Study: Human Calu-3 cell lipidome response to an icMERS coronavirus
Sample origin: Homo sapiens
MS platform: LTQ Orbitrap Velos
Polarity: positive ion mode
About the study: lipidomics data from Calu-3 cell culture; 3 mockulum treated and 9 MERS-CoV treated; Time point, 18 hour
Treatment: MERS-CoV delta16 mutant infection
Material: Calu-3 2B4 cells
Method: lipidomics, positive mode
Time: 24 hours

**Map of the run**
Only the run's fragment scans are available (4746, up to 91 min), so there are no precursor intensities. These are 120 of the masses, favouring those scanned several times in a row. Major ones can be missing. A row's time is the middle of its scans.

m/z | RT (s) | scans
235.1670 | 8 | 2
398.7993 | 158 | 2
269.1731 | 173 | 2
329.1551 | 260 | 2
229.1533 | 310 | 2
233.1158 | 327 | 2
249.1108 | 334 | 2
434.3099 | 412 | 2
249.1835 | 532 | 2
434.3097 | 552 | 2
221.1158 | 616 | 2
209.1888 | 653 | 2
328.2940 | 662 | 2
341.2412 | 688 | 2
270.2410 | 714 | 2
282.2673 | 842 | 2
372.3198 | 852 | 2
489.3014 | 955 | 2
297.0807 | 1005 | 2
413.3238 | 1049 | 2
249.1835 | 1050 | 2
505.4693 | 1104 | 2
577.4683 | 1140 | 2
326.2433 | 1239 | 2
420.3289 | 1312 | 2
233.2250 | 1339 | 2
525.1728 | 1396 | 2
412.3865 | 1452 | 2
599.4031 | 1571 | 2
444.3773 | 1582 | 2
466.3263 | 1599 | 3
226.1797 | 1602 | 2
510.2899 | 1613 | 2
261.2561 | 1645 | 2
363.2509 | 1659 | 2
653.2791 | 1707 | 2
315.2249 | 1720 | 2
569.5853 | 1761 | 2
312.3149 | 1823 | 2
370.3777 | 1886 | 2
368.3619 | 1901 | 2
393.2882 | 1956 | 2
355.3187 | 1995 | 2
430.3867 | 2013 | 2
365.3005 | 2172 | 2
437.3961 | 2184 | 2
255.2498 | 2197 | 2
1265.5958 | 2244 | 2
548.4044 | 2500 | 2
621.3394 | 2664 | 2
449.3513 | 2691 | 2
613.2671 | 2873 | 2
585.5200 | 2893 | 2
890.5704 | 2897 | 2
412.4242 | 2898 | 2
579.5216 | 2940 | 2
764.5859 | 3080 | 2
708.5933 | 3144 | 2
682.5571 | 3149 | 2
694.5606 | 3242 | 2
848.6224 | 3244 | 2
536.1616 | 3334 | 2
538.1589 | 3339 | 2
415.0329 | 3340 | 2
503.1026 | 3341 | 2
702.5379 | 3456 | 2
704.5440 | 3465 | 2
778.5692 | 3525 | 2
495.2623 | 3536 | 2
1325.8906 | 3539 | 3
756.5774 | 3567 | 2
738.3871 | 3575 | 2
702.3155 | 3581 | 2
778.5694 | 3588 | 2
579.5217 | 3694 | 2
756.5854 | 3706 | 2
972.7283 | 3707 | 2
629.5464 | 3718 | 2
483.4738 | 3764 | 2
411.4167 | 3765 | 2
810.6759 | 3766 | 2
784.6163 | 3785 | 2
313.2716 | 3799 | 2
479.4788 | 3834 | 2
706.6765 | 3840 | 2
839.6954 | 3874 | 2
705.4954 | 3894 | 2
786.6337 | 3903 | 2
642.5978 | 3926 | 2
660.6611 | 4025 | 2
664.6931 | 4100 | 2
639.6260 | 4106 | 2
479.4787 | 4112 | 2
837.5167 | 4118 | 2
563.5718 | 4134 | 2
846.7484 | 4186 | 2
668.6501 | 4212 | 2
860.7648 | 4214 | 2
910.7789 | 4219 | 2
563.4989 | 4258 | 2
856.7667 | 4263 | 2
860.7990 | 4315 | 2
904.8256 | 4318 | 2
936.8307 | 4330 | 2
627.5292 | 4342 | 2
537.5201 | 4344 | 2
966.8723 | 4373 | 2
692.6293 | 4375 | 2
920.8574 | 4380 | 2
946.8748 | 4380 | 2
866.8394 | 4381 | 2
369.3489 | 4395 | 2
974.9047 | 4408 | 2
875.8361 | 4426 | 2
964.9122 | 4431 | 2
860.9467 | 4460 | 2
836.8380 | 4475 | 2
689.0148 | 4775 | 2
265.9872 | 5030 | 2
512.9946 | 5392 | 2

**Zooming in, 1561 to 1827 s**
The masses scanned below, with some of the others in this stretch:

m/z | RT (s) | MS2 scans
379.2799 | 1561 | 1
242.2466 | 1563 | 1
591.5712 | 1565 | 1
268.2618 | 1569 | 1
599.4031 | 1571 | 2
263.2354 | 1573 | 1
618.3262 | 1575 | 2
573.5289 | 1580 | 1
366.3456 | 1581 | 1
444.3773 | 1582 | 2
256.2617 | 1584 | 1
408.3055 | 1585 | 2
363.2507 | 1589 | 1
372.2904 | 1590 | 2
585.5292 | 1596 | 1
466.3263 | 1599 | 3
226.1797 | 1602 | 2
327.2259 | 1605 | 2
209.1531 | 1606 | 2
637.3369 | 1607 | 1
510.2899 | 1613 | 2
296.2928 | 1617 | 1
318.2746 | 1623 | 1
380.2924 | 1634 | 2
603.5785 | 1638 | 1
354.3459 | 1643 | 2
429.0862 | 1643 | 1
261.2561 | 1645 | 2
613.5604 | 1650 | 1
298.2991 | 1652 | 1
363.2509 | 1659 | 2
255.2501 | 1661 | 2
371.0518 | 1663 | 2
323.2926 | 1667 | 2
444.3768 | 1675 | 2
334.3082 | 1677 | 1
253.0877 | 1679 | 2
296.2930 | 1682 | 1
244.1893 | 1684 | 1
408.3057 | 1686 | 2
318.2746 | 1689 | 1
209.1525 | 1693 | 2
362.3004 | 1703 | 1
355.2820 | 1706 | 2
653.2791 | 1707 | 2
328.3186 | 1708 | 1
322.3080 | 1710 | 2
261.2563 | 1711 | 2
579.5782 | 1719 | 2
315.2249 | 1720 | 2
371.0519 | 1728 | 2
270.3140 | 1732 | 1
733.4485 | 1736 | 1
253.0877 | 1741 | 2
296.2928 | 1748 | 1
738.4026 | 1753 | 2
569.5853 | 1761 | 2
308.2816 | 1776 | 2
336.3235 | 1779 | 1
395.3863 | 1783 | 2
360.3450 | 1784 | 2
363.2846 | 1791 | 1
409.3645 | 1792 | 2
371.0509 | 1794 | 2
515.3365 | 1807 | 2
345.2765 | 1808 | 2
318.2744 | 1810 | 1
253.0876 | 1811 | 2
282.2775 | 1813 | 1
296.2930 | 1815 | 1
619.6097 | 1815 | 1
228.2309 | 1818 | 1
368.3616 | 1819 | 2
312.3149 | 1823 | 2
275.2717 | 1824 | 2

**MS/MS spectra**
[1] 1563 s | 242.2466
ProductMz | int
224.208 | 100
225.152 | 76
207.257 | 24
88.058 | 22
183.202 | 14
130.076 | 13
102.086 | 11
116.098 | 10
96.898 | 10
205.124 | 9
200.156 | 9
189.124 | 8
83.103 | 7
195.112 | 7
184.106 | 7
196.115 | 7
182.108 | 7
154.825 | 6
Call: Tentative composition C15H32NO+. This scan alone may not settle the call. Some main peaks are unassigned, so the spectrum may be mixed.

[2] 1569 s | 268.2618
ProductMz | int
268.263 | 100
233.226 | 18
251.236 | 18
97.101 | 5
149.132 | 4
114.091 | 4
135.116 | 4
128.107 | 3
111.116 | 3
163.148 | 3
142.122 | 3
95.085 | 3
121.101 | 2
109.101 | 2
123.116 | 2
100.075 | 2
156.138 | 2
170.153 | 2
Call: Mass differences fit NH3 to 251.236, H2O + NH3 to 233.226. Tentatively the lipid FA 17:1 amide (C17H33NO, [M+H]+). (p = 0.59)

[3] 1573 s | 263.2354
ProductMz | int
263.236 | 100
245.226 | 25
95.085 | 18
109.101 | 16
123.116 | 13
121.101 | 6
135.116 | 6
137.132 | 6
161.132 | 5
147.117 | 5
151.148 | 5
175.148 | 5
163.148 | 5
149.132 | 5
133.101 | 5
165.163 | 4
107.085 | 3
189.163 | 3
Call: Mass differences fit H2O to 245.226. Composition C18H31O+; not identified further. (p = 1.00) Likely class: Fatty Acyls.

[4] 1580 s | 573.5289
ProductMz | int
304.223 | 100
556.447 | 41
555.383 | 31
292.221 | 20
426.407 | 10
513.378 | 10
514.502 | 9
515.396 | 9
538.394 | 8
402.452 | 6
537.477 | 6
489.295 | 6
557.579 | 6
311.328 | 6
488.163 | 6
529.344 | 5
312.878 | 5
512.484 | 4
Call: Tentative composition C35H70N2NaO2+. Another ion of the same compound would help confirm this. (p = 0.77)

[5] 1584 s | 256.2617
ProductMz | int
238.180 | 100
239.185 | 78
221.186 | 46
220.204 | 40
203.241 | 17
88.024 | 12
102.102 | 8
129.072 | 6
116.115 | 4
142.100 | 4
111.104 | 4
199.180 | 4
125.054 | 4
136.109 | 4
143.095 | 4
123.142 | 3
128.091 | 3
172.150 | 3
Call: Tentative composition C16H34NO+. This scan alone may not settle the call. Some main peaks are unassigned, so the spectrum may be mixed.

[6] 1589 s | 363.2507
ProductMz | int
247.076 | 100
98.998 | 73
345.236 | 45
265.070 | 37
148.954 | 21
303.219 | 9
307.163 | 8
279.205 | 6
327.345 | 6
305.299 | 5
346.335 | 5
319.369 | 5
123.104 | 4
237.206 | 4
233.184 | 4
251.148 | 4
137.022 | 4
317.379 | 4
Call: Composition C22H35O4+; not identified further. This scan alone may not settle the call.

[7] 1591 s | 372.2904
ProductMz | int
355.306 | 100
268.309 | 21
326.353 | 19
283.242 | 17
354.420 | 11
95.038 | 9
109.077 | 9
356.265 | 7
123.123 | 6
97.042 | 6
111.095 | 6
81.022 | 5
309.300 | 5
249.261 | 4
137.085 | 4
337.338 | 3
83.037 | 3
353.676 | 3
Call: Composition C21H42NO2S+; not identified further. This scan alone may not settle the call. Some main peaks are unassigned, so the spectrum may be mixed.

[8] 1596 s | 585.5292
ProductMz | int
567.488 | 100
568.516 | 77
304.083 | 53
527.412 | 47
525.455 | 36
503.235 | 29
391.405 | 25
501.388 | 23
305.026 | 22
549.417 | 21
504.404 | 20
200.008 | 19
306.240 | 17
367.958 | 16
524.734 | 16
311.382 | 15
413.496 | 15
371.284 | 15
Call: Tentative composition C36H70N2NaO2+. Another ion of the same compound would help confirm this.

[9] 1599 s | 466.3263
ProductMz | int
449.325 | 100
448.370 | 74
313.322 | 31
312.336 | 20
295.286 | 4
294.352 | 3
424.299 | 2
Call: Tentative composition C23H49NO6P+. This scan alone may not settle the call.

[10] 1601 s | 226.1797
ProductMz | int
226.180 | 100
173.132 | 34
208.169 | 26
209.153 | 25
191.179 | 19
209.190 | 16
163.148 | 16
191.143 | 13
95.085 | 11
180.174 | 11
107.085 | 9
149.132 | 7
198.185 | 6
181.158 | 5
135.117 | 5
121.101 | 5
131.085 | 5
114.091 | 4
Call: Mass differences fit NH3 to 209.153, H2O to 208.169, H2O + NH3 to 191.143, CH2O2 to 180.174. Tentative composition C13H24NO2+. This scan alone may not settle the call. (p = 0.78)

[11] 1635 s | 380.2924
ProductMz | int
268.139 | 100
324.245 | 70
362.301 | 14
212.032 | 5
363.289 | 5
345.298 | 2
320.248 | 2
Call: Composition C26H38NO+; not identified further. This scan alone may not settle the call.

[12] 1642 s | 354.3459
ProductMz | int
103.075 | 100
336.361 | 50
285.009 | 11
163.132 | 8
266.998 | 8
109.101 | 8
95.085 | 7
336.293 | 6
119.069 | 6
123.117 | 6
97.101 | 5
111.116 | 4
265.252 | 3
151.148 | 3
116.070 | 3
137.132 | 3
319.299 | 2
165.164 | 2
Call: Small ions: 123.117 C9H15+, 119.069 C5H11O3+, 109.101 C8H13+, 103.075 C5H11O2+, 95.085 C7H11+. No formula scored well. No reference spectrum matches.

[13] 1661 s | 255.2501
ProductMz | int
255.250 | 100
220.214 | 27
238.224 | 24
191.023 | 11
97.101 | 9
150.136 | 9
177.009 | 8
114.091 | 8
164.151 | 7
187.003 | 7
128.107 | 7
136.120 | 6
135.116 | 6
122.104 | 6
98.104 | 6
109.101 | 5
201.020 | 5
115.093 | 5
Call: Mass differences fit NH3 to 238.224, H2O + NH3 to 220.214. No formula scored well. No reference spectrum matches.

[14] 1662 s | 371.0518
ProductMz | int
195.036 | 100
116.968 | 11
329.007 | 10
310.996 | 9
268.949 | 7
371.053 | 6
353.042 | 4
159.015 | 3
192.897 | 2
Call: Likely metal adduct ion. (p = 0.78)

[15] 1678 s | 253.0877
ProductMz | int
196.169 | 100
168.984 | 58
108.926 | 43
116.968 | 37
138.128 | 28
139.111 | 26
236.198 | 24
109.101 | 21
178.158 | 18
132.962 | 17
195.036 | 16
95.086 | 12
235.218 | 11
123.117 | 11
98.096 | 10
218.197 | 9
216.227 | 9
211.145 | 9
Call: Small ions: 123.117 C9H15+, 109.101 C8H13+, 95.086 C7H11+. No formula scored well. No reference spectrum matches.

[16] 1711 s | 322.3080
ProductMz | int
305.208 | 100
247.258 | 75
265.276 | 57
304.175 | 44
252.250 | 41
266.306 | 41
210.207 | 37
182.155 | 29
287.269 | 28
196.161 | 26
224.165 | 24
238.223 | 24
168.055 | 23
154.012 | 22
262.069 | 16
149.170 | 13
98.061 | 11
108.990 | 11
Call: Composition C21H40NO+; not identified further. This scan alone may not settle the call.

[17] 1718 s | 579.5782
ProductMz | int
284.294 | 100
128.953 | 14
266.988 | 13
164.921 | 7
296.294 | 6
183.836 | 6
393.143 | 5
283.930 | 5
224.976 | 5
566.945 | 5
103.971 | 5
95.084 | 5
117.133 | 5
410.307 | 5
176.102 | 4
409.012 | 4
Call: Candidate ion formulas, none certain: C37H75N2O2+ 0.11. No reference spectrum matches.

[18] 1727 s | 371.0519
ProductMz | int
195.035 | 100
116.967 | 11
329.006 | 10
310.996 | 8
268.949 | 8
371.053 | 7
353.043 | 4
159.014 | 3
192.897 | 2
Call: Likely metal adduct ion. (p = 0.78)

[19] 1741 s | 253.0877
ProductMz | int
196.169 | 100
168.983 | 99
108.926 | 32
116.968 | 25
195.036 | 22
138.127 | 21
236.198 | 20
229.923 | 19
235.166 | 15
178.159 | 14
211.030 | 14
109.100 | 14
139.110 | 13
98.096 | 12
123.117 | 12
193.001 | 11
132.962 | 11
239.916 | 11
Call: Small ions: 123.117 C9H15+, 109.100 C8H13+. No formula scored well. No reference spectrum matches.

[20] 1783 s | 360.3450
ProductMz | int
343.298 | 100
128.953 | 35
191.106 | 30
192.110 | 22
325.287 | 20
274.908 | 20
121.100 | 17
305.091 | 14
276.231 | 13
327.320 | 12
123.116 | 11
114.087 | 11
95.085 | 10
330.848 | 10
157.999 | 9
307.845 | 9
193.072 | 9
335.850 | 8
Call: Tentative composition C21H46NO3+. This scan alone may not settle the call.

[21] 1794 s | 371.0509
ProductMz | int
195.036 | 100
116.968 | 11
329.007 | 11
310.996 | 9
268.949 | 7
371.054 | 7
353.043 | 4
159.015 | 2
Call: Likely metal adduct ion. (p = 0.78)

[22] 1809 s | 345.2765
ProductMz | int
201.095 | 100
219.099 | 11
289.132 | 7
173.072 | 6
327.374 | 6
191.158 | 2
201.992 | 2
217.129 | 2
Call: Composition C23H37O2+; not identified further. This scan alone may not settle the call. Some main peaks are unassigned, so the spectrum may be mixed.

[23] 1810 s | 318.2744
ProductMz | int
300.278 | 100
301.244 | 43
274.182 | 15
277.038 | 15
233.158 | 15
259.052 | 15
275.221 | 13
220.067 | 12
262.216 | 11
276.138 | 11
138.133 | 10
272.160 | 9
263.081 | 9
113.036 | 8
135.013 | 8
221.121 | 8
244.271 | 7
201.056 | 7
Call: Tentative composition C19H37NNaO+. Another ion of the same compound would help confirm this. Some main peaks are unassigned, so the spectrum may be mixed.

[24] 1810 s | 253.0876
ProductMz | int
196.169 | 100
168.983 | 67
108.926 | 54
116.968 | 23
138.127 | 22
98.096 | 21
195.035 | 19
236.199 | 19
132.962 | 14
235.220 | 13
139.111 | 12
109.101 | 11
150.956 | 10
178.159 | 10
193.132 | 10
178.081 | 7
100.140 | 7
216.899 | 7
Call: Small ions: 139.111 C9H15O+, 109.101 C8H13+. No formula scored well. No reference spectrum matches.

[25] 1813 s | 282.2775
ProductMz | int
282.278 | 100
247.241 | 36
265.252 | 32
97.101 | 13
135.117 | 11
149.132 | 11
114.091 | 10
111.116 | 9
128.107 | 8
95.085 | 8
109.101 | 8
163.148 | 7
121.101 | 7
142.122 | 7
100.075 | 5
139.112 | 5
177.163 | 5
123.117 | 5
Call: Mass differences fit NH3 to 265.252, H2O + NH3 to 247.241. Tentatively the lipid FA 18:1 amide (C18H35NO, [M+H]+). (p = 0.61)

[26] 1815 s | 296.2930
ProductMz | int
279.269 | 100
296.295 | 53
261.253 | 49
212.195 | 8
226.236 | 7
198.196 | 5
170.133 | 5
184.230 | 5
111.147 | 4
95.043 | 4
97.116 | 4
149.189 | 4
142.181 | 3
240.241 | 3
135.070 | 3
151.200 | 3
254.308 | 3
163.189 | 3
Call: Mass differences fit NH3 to 279.269. Tentative composition C19H38NO+.

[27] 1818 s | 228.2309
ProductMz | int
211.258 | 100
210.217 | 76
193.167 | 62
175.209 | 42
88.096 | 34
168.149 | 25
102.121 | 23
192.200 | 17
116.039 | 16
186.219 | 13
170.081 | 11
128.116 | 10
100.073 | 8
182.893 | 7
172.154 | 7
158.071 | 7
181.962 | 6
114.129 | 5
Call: Tentative composition C14H30NO+. This scan alone may not settle the call. Some main peaks are unassigned, so the spectrum may be mixed.

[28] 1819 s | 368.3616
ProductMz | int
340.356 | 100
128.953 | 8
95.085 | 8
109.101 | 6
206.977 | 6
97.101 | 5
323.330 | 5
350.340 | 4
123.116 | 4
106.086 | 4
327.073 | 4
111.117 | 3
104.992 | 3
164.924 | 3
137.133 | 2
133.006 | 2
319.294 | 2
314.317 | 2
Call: Small ions: 109.101 C8H13+, 97.101 C7H13+, 95.085 C7H11+. Candidate ion formulas, none certain: C22H46N3O+ 0.25. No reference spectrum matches.

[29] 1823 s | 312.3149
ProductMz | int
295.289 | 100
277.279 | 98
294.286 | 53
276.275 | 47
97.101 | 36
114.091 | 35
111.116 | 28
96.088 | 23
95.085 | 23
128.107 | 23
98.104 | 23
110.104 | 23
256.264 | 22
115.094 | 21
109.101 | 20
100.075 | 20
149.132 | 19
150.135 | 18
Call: Mass differences fit NH3 to 295.289, H2O + NH3 to 277.279. Small ions: 111.116 C8H15+, 109.101 C8H13+, 97.101 C7H13+, 95.085 C7H11+. No formula scored well. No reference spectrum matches.

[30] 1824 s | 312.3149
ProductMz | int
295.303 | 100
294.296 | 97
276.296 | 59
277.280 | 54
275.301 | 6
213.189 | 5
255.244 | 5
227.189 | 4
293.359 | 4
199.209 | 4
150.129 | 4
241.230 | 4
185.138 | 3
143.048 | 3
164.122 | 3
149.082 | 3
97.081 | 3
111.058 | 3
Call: Mass differences fit H2O + NH3 to 277.280, 2 H2O to 276.296. No formula scored well. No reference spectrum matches.

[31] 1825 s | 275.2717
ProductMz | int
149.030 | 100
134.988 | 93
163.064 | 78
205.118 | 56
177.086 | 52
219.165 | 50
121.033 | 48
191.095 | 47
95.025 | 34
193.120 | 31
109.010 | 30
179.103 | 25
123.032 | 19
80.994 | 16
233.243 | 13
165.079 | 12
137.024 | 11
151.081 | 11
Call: Composition C20H35+; not identified further. This scan alone may not settle the call. Some main peaks are unassigned, so the spectrum may be mixed.

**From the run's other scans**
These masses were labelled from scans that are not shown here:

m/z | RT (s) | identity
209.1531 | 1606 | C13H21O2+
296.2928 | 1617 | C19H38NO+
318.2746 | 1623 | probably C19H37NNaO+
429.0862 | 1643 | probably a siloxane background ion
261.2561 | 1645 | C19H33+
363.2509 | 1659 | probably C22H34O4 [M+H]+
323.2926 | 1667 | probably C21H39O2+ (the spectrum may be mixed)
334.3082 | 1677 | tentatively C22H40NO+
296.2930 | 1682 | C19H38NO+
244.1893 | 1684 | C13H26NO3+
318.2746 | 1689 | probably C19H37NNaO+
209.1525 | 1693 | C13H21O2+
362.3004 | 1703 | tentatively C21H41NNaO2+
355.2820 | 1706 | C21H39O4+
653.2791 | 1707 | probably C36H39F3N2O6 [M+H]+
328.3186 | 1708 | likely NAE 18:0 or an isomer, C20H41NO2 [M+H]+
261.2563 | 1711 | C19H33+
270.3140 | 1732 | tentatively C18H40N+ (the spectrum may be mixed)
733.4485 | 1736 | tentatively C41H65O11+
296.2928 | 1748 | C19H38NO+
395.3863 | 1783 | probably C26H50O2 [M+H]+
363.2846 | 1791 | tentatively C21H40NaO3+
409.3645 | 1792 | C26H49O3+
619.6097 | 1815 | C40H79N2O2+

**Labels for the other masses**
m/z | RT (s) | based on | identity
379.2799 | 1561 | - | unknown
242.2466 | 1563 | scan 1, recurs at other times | tentatively C15H32NO+ (the spectrum may be mixed) (perhaps background, or a peak's tail)
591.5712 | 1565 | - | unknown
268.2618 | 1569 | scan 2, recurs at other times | tentatively FA 17:1 amide, C17H33NO [M+H]+, usually a lab contaminant (perhaps background, or a peak's tail)
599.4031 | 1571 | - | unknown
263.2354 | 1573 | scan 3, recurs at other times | C18H31O+ (perhaps background, or a peak's tail)
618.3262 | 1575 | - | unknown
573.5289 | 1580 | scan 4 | tentatively C35H70N2NaO2+
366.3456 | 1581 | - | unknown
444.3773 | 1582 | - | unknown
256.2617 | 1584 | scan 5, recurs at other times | tentatively C16H34NO+ (the spectrum may be mixed) (perhaps background, or a peak's tail)
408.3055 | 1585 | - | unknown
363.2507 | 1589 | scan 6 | probably C22H35O4+
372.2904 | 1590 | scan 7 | probably C21H42NO2S+ (the spectrum may be mixed)
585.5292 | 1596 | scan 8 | tentatively C36H70N2NaO2+
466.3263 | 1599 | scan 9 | tentatively C23H49NO6P+
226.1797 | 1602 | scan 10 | tentatively C13H24NO2+
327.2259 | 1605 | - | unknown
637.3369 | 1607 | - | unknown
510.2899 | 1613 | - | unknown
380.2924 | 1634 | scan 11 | probably C26H38NO+
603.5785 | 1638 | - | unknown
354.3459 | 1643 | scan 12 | unknown
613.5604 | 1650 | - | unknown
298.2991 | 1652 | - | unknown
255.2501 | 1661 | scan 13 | unknown
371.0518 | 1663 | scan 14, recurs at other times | probably a metal adduct ion (perhaps background, or a peak's tail)
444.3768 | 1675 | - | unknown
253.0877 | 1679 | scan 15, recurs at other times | unknown (perhaps background, or a peak's tail)
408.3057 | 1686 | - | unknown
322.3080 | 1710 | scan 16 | probably C21H40NO+
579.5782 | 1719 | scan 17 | unknown
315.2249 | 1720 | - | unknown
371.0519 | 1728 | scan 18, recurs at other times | probably a metal adduct ion (perhaps background, or a peak's tail)
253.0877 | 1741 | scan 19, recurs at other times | unknown (perhaps background, or a peak's tail)
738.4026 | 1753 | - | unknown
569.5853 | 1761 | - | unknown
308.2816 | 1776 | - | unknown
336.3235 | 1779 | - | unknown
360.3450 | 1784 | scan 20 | tentatively C21H46NO3+
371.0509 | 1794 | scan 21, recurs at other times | probably a metal adduct ion (perhaps background, or a peak's tail)
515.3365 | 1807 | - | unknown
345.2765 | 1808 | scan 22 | probably C23H37O2+ (the spectrum may be mixed)
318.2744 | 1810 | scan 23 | tentatively C19H37NNaO+ (the spectrum may be mixed)
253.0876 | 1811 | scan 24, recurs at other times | unknown (perhaps background, or a peak's tail)
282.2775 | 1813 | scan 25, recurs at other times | tentatively FA 18:1 amide, C18H35NO [M+H]+, usually a lab contaminant (perhaps background, or a peak's tail)
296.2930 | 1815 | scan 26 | tentatively C19H38NO+
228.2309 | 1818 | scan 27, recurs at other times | tentatively C14H30NO+ (the spectrum may be mixed) (perhaps background, or a peak's tail)
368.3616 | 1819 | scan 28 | unknown
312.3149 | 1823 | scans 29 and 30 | unknown
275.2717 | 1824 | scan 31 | probably C20H35+ (the spectrum may be mixed)